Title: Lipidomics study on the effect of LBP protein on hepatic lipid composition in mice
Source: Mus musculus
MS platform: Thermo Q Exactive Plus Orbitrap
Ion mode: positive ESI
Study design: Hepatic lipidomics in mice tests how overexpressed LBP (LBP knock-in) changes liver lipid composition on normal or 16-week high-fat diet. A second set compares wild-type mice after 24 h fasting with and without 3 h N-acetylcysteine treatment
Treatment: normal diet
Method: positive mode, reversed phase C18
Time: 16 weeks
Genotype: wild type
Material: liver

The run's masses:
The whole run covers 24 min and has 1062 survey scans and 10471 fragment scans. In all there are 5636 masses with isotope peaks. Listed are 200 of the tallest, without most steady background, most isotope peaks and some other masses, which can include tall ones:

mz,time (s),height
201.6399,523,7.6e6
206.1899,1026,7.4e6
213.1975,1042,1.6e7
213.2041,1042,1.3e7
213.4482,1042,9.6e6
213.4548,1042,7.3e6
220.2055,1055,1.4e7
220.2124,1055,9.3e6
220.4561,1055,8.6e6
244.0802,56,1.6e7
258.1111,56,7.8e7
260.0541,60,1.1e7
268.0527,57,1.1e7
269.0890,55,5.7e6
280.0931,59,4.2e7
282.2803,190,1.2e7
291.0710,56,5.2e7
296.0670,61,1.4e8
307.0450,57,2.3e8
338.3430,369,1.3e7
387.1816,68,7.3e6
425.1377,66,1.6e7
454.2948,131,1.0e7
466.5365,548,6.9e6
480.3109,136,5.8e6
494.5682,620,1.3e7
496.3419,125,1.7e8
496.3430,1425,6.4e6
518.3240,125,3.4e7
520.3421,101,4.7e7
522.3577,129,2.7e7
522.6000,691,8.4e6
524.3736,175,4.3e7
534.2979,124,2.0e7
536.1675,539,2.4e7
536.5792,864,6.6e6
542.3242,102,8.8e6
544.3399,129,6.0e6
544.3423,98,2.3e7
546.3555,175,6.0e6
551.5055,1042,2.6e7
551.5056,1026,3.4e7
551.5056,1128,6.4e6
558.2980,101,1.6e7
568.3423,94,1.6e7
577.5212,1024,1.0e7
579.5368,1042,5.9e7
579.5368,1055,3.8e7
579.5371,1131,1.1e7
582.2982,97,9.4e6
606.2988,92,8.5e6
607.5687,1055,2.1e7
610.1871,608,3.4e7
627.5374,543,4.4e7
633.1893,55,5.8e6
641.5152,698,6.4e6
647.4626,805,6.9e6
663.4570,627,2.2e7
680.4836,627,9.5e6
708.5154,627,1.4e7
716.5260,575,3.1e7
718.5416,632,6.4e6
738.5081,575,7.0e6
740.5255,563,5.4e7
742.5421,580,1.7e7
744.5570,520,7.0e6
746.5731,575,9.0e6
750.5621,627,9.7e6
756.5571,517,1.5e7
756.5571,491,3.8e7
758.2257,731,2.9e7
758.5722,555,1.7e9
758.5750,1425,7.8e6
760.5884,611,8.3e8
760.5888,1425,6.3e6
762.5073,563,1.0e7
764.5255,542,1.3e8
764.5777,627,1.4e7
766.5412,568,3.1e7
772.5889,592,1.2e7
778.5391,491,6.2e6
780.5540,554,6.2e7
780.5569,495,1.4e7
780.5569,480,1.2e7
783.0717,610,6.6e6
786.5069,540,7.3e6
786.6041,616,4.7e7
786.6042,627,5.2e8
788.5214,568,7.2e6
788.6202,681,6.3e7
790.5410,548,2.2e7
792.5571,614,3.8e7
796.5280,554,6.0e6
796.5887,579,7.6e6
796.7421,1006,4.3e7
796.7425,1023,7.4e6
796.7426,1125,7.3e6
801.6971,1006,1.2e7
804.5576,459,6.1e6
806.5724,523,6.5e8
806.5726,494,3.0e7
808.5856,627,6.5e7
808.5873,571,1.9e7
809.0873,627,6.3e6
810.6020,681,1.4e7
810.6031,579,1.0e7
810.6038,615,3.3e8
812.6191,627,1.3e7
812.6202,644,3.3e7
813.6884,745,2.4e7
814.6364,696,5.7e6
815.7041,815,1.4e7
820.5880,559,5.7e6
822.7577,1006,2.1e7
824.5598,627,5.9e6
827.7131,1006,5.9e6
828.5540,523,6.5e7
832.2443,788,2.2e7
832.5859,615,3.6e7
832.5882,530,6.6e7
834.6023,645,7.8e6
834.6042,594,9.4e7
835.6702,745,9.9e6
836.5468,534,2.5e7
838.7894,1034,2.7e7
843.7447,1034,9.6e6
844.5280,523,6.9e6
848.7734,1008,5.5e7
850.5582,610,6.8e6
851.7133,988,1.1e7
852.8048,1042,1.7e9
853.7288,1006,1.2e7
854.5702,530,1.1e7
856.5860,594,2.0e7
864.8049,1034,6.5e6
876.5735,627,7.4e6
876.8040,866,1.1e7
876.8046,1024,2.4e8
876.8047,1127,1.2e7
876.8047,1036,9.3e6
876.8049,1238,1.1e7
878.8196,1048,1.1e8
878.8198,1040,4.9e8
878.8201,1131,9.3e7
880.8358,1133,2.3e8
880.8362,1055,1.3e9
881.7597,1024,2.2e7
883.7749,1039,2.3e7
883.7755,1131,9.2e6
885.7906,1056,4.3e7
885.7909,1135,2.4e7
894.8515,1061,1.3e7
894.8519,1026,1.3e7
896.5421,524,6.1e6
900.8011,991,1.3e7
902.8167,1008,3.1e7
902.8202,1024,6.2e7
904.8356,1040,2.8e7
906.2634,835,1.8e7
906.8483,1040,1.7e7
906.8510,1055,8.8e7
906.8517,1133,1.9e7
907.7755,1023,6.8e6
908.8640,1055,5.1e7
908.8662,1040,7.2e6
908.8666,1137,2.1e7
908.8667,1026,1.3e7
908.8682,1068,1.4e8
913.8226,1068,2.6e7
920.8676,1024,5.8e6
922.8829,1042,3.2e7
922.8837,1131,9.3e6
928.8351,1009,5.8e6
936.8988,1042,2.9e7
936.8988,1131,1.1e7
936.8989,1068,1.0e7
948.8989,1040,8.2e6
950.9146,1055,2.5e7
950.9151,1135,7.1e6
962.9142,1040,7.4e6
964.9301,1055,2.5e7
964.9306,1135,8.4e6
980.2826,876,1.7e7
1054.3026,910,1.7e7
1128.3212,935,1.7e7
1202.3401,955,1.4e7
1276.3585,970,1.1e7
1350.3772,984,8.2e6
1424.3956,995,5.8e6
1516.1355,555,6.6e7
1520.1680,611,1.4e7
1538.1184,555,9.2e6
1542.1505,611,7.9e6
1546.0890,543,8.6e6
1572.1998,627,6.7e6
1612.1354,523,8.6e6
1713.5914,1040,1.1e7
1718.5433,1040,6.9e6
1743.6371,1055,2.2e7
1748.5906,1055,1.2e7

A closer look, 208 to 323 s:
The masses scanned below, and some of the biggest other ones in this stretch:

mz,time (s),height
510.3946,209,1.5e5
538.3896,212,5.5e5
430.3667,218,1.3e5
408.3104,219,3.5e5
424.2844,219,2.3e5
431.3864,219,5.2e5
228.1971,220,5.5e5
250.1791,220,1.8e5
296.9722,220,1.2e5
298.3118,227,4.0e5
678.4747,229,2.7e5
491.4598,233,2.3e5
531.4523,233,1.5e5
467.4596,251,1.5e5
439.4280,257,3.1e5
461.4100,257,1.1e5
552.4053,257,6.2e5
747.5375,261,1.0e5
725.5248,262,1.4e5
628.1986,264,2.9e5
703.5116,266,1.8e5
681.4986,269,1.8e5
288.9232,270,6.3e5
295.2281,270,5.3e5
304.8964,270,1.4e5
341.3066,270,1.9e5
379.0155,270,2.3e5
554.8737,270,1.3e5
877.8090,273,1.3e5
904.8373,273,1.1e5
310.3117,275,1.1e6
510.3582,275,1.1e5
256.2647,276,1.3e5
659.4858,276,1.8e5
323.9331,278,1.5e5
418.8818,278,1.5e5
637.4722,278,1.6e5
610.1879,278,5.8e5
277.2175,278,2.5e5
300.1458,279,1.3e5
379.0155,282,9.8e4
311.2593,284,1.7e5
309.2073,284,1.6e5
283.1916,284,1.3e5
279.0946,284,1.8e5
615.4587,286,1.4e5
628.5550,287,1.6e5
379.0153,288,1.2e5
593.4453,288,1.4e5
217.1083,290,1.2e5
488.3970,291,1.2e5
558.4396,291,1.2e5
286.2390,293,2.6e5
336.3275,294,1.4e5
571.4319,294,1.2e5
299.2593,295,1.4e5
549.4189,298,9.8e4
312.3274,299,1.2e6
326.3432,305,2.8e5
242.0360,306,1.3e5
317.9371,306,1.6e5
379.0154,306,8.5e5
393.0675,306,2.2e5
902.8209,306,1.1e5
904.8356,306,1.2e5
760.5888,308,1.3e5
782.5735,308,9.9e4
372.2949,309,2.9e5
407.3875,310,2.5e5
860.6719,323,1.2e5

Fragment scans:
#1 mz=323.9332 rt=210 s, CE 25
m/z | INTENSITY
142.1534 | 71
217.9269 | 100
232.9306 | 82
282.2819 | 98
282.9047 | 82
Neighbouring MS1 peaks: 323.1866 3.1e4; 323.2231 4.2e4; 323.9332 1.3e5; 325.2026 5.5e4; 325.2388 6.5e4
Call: Reads as inorganic or metal-containing ion.

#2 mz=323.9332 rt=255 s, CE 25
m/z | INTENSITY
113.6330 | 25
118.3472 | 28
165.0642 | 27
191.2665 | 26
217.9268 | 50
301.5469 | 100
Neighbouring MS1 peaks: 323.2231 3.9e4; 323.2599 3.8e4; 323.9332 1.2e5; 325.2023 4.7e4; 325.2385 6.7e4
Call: Reads as inorganic or metal-containing ion. This scan alone may not settle the call.

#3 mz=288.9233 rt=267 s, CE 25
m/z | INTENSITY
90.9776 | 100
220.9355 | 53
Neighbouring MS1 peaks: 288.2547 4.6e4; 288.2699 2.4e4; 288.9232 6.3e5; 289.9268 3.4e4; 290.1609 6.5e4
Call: Reads as inorganic or metal-containing ion.

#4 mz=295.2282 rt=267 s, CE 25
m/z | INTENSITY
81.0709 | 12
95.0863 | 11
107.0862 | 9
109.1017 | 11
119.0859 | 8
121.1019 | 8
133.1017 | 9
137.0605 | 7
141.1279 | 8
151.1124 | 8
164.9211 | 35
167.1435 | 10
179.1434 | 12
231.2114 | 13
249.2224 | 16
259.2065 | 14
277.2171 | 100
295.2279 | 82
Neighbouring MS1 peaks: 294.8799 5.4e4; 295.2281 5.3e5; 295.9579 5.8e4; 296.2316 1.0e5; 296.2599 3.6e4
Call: C18H31O3+; most likely C18H30O3 as [M+H]+. No structure assigned.

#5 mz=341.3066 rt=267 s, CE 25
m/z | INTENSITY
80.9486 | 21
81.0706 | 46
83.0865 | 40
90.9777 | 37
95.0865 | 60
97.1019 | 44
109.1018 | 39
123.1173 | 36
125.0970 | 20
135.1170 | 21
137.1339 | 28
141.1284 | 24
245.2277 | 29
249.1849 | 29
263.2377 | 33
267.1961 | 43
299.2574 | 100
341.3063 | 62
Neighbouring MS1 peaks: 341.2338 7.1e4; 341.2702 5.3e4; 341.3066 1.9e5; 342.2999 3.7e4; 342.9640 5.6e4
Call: Composition C21H41O3+; not identified further.
Assigned peaks: 81.0706: C6H9+; 83.0865: C6H11+; 95.0865: C7H11+; 97.1019: C7H13+; 109.1018: C8H13+; 123.1173: C9H15+; 125.0970: C8H13O+; 135.1170: C10H15+; 137.1339: C10H17+; 141.1284: C9H17O+; 245.2277: C18H29+; 341.3063: C21H41O3+ (precursor)

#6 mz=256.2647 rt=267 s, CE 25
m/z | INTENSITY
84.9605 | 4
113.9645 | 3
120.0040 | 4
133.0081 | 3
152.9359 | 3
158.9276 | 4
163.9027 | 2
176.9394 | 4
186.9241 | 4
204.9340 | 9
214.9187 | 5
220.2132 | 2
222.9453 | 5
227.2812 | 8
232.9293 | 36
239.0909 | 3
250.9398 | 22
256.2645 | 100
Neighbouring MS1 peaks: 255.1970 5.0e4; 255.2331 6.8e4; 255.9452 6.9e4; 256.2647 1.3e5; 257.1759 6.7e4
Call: Reads as inorganic or metal-containing ion. The spectrum may be mixed.

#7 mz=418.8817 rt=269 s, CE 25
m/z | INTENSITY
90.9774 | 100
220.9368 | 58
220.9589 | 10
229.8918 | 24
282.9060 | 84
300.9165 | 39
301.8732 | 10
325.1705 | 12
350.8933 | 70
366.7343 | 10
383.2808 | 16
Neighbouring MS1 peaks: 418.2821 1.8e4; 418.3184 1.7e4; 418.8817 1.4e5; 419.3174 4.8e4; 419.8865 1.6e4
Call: Reads as inorganic or metal-containing ion.

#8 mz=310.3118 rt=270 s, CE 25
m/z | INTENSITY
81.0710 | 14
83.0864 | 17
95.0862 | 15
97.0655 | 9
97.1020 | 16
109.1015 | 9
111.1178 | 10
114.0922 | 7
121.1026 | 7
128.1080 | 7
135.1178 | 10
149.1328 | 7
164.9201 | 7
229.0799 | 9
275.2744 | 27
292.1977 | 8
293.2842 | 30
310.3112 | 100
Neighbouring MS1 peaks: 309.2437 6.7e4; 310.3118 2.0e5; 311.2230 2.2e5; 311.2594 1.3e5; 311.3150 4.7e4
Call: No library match. No formula scored well. Small ions: 128.1080 C7H14NO+, 114.0922 C6H12NO+, 111.1178 C8H15+, 97.1020 C7H13+, 97.0655 C6H9O+, 95.0862 C7H11+, 83.0864 C6H11+, 81.0710 C6H9+.

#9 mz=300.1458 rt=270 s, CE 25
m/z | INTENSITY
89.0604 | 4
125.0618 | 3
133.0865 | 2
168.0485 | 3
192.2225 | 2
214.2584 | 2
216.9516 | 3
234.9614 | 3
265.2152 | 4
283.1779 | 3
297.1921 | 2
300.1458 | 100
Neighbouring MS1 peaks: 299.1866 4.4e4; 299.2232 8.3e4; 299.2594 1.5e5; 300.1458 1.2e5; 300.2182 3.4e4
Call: Tentative composition C14H22NO6+. This spectrum alone may not be enough to confirm it. The spectrum may be mixed.

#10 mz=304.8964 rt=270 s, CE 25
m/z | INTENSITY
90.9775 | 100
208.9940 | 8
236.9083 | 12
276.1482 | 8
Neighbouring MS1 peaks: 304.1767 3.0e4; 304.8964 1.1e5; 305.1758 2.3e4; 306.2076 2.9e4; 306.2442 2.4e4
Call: Reads as inorganic or metal-containing ion.

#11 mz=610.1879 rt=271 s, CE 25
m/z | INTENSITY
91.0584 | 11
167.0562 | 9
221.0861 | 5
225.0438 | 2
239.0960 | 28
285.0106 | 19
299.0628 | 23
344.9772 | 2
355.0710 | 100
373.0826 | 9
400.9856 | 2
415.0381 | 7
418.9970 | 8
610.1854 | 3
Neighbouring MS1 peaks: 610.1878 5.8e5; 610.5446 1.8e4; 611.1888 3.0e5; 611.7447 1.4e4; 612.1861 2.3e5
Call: Reads as siloxane background ion.

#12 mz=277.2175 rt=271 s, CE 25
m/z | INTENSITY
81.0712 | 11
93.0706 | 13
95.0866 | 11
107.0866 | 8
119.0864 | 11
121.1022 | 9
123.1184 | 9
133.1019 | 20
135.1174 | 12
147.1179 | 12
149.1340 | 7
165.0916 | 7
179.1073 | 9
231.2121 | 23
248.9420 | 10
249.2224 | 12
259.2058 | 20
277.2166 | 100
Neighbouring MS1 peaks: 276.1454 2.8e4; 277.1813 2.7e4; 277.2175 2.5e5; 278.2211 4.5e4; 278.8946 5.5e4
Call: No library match. No formula scored well. Mass differences fit CO to 249.2224, CH2O2 to 231.2121. Small ions: 149.1340 C11H17+, 147.1179 C11H15+, 135.1174 C10H15+, 133.1019 C10H13+, 123.1184 C9H15+, 121.1022 C9H13+, 119.0864 C9H11+, 107.0866 C8H11+, 95.0866 C7H11+, 93.0706 C7H9+.

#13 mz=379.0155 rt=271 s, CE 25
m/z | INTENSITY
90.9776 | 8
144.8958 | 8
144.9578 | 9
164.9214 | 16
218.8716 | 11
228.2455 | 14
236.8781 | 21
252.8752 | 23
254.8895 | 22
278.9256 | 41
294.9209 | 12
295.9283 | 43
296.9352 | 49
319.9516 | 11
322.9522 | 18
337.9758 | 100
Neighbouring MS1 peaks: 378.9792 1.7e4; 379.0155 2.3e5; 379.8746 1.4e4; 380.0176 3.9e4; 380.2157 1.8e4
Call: Reads as inorganic or metal-containing ion.

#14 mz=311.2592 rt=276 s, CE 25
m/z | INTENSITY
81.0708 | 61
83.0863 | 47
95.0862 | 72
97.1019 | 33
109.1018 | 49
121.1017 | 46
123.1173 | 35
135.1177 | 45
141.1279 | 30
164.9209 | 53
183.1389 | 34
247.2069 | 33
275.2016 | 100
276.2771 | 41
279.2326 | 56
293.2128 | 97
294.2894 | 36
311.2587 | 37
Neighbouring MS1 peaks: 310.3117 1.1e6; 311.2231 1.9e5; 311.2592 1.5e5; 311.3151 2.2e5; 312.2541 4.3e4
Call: Composition C19H35O3+; not identified further. This scan alone may not settle the call. The spectrum may be mixed.
Assigned peaks: 81.0708: C6H9+; 83.0863: C6H11+; 95.0862: C7H11+; 97.1019: C7H13+; 109.1018: C8H13+; 121.1017: C9H13+; 123.1173: C9H15+; 135.1177: C10H15+; 141.1279: C9H17O+; 183.1389: C11H19O2+; 247.2069: C17H27O+; 311.2587: C19H35O3+ (precursor)

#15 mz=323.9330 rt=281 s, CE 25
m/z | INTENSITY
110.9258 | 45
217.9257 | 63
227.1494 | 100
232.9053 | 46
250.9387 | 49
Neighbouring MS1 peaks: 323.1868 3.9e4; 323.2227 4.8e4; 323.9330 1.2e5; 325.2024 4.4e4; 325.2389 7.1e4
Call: Reads as inorganic or metal-containing ion.

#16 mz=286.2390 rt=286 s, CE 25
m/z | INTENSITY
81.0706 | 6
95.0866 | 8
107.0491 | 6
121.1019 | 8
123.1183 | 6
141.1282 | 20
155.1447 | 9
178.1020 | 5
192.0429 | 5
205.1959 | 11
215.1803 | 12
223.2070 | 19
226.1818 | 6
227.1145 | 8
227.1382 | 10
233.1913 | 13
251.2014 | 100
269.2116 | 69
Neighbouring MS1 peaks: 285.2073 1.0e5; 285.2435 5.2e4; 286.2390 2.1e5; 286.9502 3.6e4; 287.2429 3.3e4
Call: C16H32NO3+; most likely C16H28O3 as [M+NH4]+. No structure assigned.

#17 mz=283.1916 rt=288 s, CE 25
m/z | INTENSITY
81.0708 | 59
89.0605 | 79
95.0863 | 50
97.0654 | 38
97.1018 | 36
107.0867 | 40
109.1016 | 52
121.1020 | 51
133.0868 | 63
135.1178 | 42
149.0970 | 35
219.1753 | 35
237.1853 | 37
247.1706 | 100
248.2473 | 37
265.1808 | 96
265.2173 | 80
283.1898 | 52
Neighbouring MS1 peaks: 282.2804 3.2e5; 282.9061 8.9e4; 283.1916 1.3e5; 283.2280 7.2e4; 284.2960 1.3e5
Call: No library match. No formula scored well. Mass differences fit 2 H2O to 247.1706, CH2O2 + H2O to 219.1753. Small ions: 149.0970 C10H13O+, 135.1178 C10H15+, 133.0868 C6H13O3+, 121.1020 C9H13+, 109.1016 C8H13+, 107.0867 C8H11+, 97.1018 C7H13+, 97.0654 C6H9O+, 95.0863 C7H11+, 89.0605 C4H9O2+, 81.0708 C6H9+. The spectrum may be mixed.

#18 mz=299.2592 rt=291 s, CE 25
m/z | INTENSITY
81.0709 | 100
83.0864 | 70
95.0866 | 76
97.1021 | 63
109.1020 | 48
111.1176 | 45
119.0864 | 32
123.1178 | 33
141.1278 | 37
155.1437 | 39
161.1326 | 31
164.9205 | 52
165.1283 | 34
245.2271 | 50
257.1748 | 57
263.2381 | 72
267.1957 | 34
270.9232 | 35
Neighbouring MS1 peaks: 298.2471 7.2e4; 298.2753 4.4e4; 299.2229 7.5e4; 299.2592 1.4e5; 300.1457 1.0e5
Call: C18H35O3+; most likely C18H34O3 as [M+H]+. No structure assigned. The spectrum may be mixed.
Assigned peaks: 81.0709: C6H9+; 83.0864: C6H11+; 95.0866: C7H11+; 97.1021: C7H13+; 109.1020: C8H13+; 111.1176: C8H15+; 119.0864: C9H11+; 123.1178: C9H15+; 141.1278: C9H17O+; 155.1437: C10H19O+
Candidates for C18H34O3 [M+H]+, with the chance of each: FA 18:1+1O, CCCCCCCCC1OC1CCCCCCCC(=O)O (11%); 10-Oxooctadecanoic acid, CCCCCCCCC(=O)CCCCCCCCC(=O)O (5%); 12-Oxooctadecanoic acid, CCCCCCC(=O)CCCCCCCCCCC(=O)O (4%); something else (80%)

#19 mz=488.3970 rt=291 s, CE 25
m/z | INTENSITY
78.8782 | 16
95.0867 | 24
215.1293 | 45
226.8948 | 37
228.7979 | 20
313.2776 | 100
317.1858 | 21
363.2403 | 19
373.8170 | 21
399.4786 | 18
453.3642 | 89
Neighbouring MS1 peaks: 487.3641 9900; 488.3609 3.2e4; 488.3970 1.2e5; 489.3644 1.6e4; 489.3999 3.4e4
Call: Composition C27H54NO6+; not identified further. This scan alone may not settle the call. Much of the strong signal is not assigned to this ion.

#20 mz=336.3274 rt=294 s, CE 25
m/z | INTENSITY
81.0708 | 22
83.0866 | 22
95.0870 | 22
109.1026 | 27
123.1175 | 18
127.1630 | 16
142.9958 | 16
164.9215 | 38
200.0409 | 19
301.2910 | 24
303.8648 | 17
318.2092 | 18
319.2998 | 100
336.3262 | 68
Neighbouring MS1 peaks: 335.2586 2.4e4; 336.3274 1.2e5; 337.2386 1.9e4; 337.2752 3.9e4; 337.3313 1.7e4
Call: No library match. No formula scored well. Mass differences fit H2O + NH3 to 301.2910. Small ions: 123.1175 C9H15+, 109.1026 C8H13+, 83.0866 C6H11+, 81.0708 C6H9+.

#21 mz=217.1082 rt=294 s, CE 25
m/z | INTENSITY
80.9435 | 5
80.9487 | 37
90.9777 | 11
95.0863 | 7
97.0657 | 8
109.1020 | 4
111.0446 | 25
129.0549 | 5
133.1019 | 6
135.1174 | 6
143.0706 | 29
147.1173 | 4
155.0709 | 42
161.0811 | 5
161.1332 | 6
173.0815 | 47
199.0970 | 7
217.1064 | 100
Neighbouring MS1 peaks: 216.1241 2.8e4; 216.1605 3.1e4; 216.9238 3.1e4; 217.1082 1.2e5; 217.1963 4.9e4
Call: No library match. No formula scored well. Small ions: 111.0446 C6H7O2+, 109.1020 C8H13+, 97.0657 C6H9O+, 95.0863 C7H11+. The spectrum may be mixed.

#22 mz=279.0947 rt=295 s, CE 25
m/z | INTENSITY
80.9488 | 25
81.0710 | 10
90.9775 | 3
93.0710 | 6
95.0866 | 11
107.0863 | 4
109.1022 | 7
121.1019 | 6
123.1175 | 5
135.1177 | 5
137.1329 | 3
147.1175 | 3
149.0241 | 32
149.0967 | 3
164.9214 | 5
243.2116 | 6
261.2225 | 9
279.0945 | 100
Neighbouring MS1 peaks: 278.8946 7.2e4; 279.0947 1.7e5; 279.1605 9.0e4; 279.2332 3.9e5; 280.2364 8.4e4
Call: Tentative composition C18H16OP+. This spectrum alone may not be enough to confirm it. The spectrum may be mixed.

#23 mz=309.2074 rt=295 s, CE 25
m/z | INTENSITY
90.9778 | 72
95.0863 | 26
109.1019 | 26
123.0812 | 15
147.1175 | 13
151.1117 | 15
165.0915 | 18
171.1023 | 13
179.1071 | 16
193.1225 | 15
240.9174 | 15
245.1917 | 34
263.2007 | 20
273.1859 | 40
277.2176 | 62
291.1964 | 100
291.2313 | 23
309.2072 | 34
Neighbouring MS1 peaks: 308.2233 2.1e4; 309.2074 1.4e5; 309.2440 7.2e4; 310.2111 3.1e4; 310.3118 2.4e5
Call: Tentative composition C18H29O4+. This spectrum alone may not be enough to confirm it.

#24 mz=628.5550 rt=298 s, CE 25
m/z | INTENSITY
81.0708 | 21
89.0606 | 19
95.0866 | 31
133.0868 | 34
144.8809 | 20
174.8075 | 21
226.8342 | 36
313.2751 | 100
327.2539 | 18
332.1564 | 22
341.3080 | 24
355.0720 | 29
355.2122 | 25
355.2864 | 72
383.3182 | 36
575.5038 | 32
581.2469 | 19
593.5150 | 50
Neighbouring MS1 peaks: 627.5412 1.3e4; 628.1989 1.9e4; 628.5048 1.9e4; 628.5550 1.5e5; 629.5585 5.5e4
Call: Composition C37H74NO6+; not identified further. This scan alone may not settle the call.

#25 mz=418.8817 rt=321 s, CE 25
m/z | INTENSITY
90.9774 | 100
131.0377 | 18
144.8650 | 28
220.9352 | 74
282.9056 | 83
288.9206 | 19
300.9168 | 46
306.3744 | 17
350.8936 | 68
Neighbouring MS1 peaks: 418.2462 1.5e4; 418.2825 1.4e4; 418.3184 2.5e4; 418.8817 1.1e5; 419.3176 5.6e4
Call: Reads as inorganic or metal-containing ion.

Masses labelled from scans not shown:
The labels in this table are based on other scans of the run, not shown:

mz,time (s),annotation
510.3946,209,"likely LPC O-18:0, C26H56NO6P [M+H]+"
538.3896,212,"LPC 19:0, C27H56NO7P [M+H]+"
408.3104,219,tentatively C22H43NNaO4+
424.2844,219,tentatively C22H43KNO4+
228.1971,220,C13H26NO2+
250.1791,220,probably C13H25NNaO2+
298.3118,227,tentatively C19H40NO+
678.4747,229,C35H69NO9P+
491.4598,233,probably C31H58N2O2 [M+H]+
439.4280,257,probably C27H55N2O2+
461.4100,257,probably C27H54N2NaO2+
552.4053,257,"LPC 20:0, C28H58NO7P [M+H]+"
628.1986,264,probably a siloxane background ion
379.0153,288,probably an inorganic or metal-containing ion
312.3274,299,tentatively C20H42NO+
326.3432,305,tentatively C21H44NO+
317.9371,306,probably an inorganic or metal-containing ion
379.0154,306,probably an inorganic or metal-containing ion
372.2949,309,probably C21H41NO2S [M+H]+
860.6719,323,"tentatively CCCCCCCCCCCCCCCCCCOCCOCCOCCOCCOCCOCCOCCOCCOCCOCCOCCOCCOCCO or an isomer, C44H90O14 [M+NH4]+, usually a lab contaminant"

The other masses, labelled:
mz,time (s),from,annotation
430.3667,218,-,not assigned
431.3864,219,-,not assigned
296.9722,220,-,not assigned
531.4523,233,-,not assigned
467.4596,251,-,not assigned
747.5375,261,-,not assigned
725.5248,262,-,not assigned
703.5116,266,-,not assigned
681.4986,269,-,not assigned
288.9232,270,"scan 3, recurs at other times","probably an inorganic or metal-containing ion (perhaps background, or a peak's tail)"
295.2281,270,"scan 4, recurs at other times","probably C18H30O3 [M+H]+ (perhaps background, or a peak's tail)"
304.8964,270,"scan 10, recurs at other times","probably an inorganic or metal-containing ion (perhaps background, or a peak's tail)"
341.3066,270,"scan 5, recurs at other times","C21H41O3+ (perhaps background, or a peak's tail)"
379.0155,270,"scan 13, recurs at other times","probably an inorganic or metal-containing ion (perhaps background, or a peak's tail)"
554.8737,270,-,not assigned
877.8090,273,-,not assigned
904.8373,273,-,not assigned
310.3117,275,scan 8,not assigned
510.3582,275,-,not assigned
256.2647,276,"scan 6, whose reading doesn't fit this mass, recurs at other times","not assigned (perhaps background, or a peak's tail)"
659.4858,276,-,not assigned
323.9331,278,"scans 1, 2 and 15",probably an inorganic or metal-containing ion
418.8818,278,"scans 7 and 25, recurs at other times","probably an inorganic or metal-containing ion (perhaps background, or a peak's tail)"
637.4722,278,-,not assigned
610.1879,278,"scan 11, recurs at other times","probably a siloxane background ion (perhaps background, or a peak's tail)"
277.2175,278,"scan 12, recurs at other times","not assigned (perhaps background, or a peak's tail)"
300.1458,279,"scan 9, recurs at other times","tentatively C14H22NO6+ (the spectrum may be mixed) (perhaps background, or a peak's tail)"
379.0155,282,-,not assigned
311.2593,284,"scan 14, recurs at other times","probably C19H35O3+ (the spectrum may be mixed) (perhaps background, or a peak's tail)"
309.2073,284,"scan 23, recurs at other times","tentatively C18H29O4+ (perhaps background, or a peak's tail)"
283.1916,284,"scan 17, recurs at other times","not assigned (perhaps background, or a peak's tail)"
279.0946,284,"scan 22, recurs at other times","tentatively C18H16OP+ (the spectrum may be mixed) (perhaps background, or a peak's tail)"
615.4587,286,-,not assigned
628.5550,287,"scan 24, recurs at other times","probably C37H74NO6+ (perhaps background, or a peak's tail)"
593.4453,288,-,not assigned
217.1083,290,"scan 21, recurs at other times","not assigned (perhaps background, or a peak's tail)"
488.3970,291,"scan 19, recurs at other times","probably C27H54NO6+ (the spectrum may be mixed) (perhaps background, or a peak's tail)"
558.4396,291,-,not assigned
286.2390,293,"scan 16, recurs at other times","probably C16H28O3 [M+NH4]+ (perhaps background, or a peak's tail)"
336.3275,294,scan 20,not assigned
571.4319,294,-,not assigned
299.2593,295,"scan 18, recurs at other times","probably C18H34O3 [M+H]+ (the spectrum may be mixed) (perhaps background, or a peak's tail)"
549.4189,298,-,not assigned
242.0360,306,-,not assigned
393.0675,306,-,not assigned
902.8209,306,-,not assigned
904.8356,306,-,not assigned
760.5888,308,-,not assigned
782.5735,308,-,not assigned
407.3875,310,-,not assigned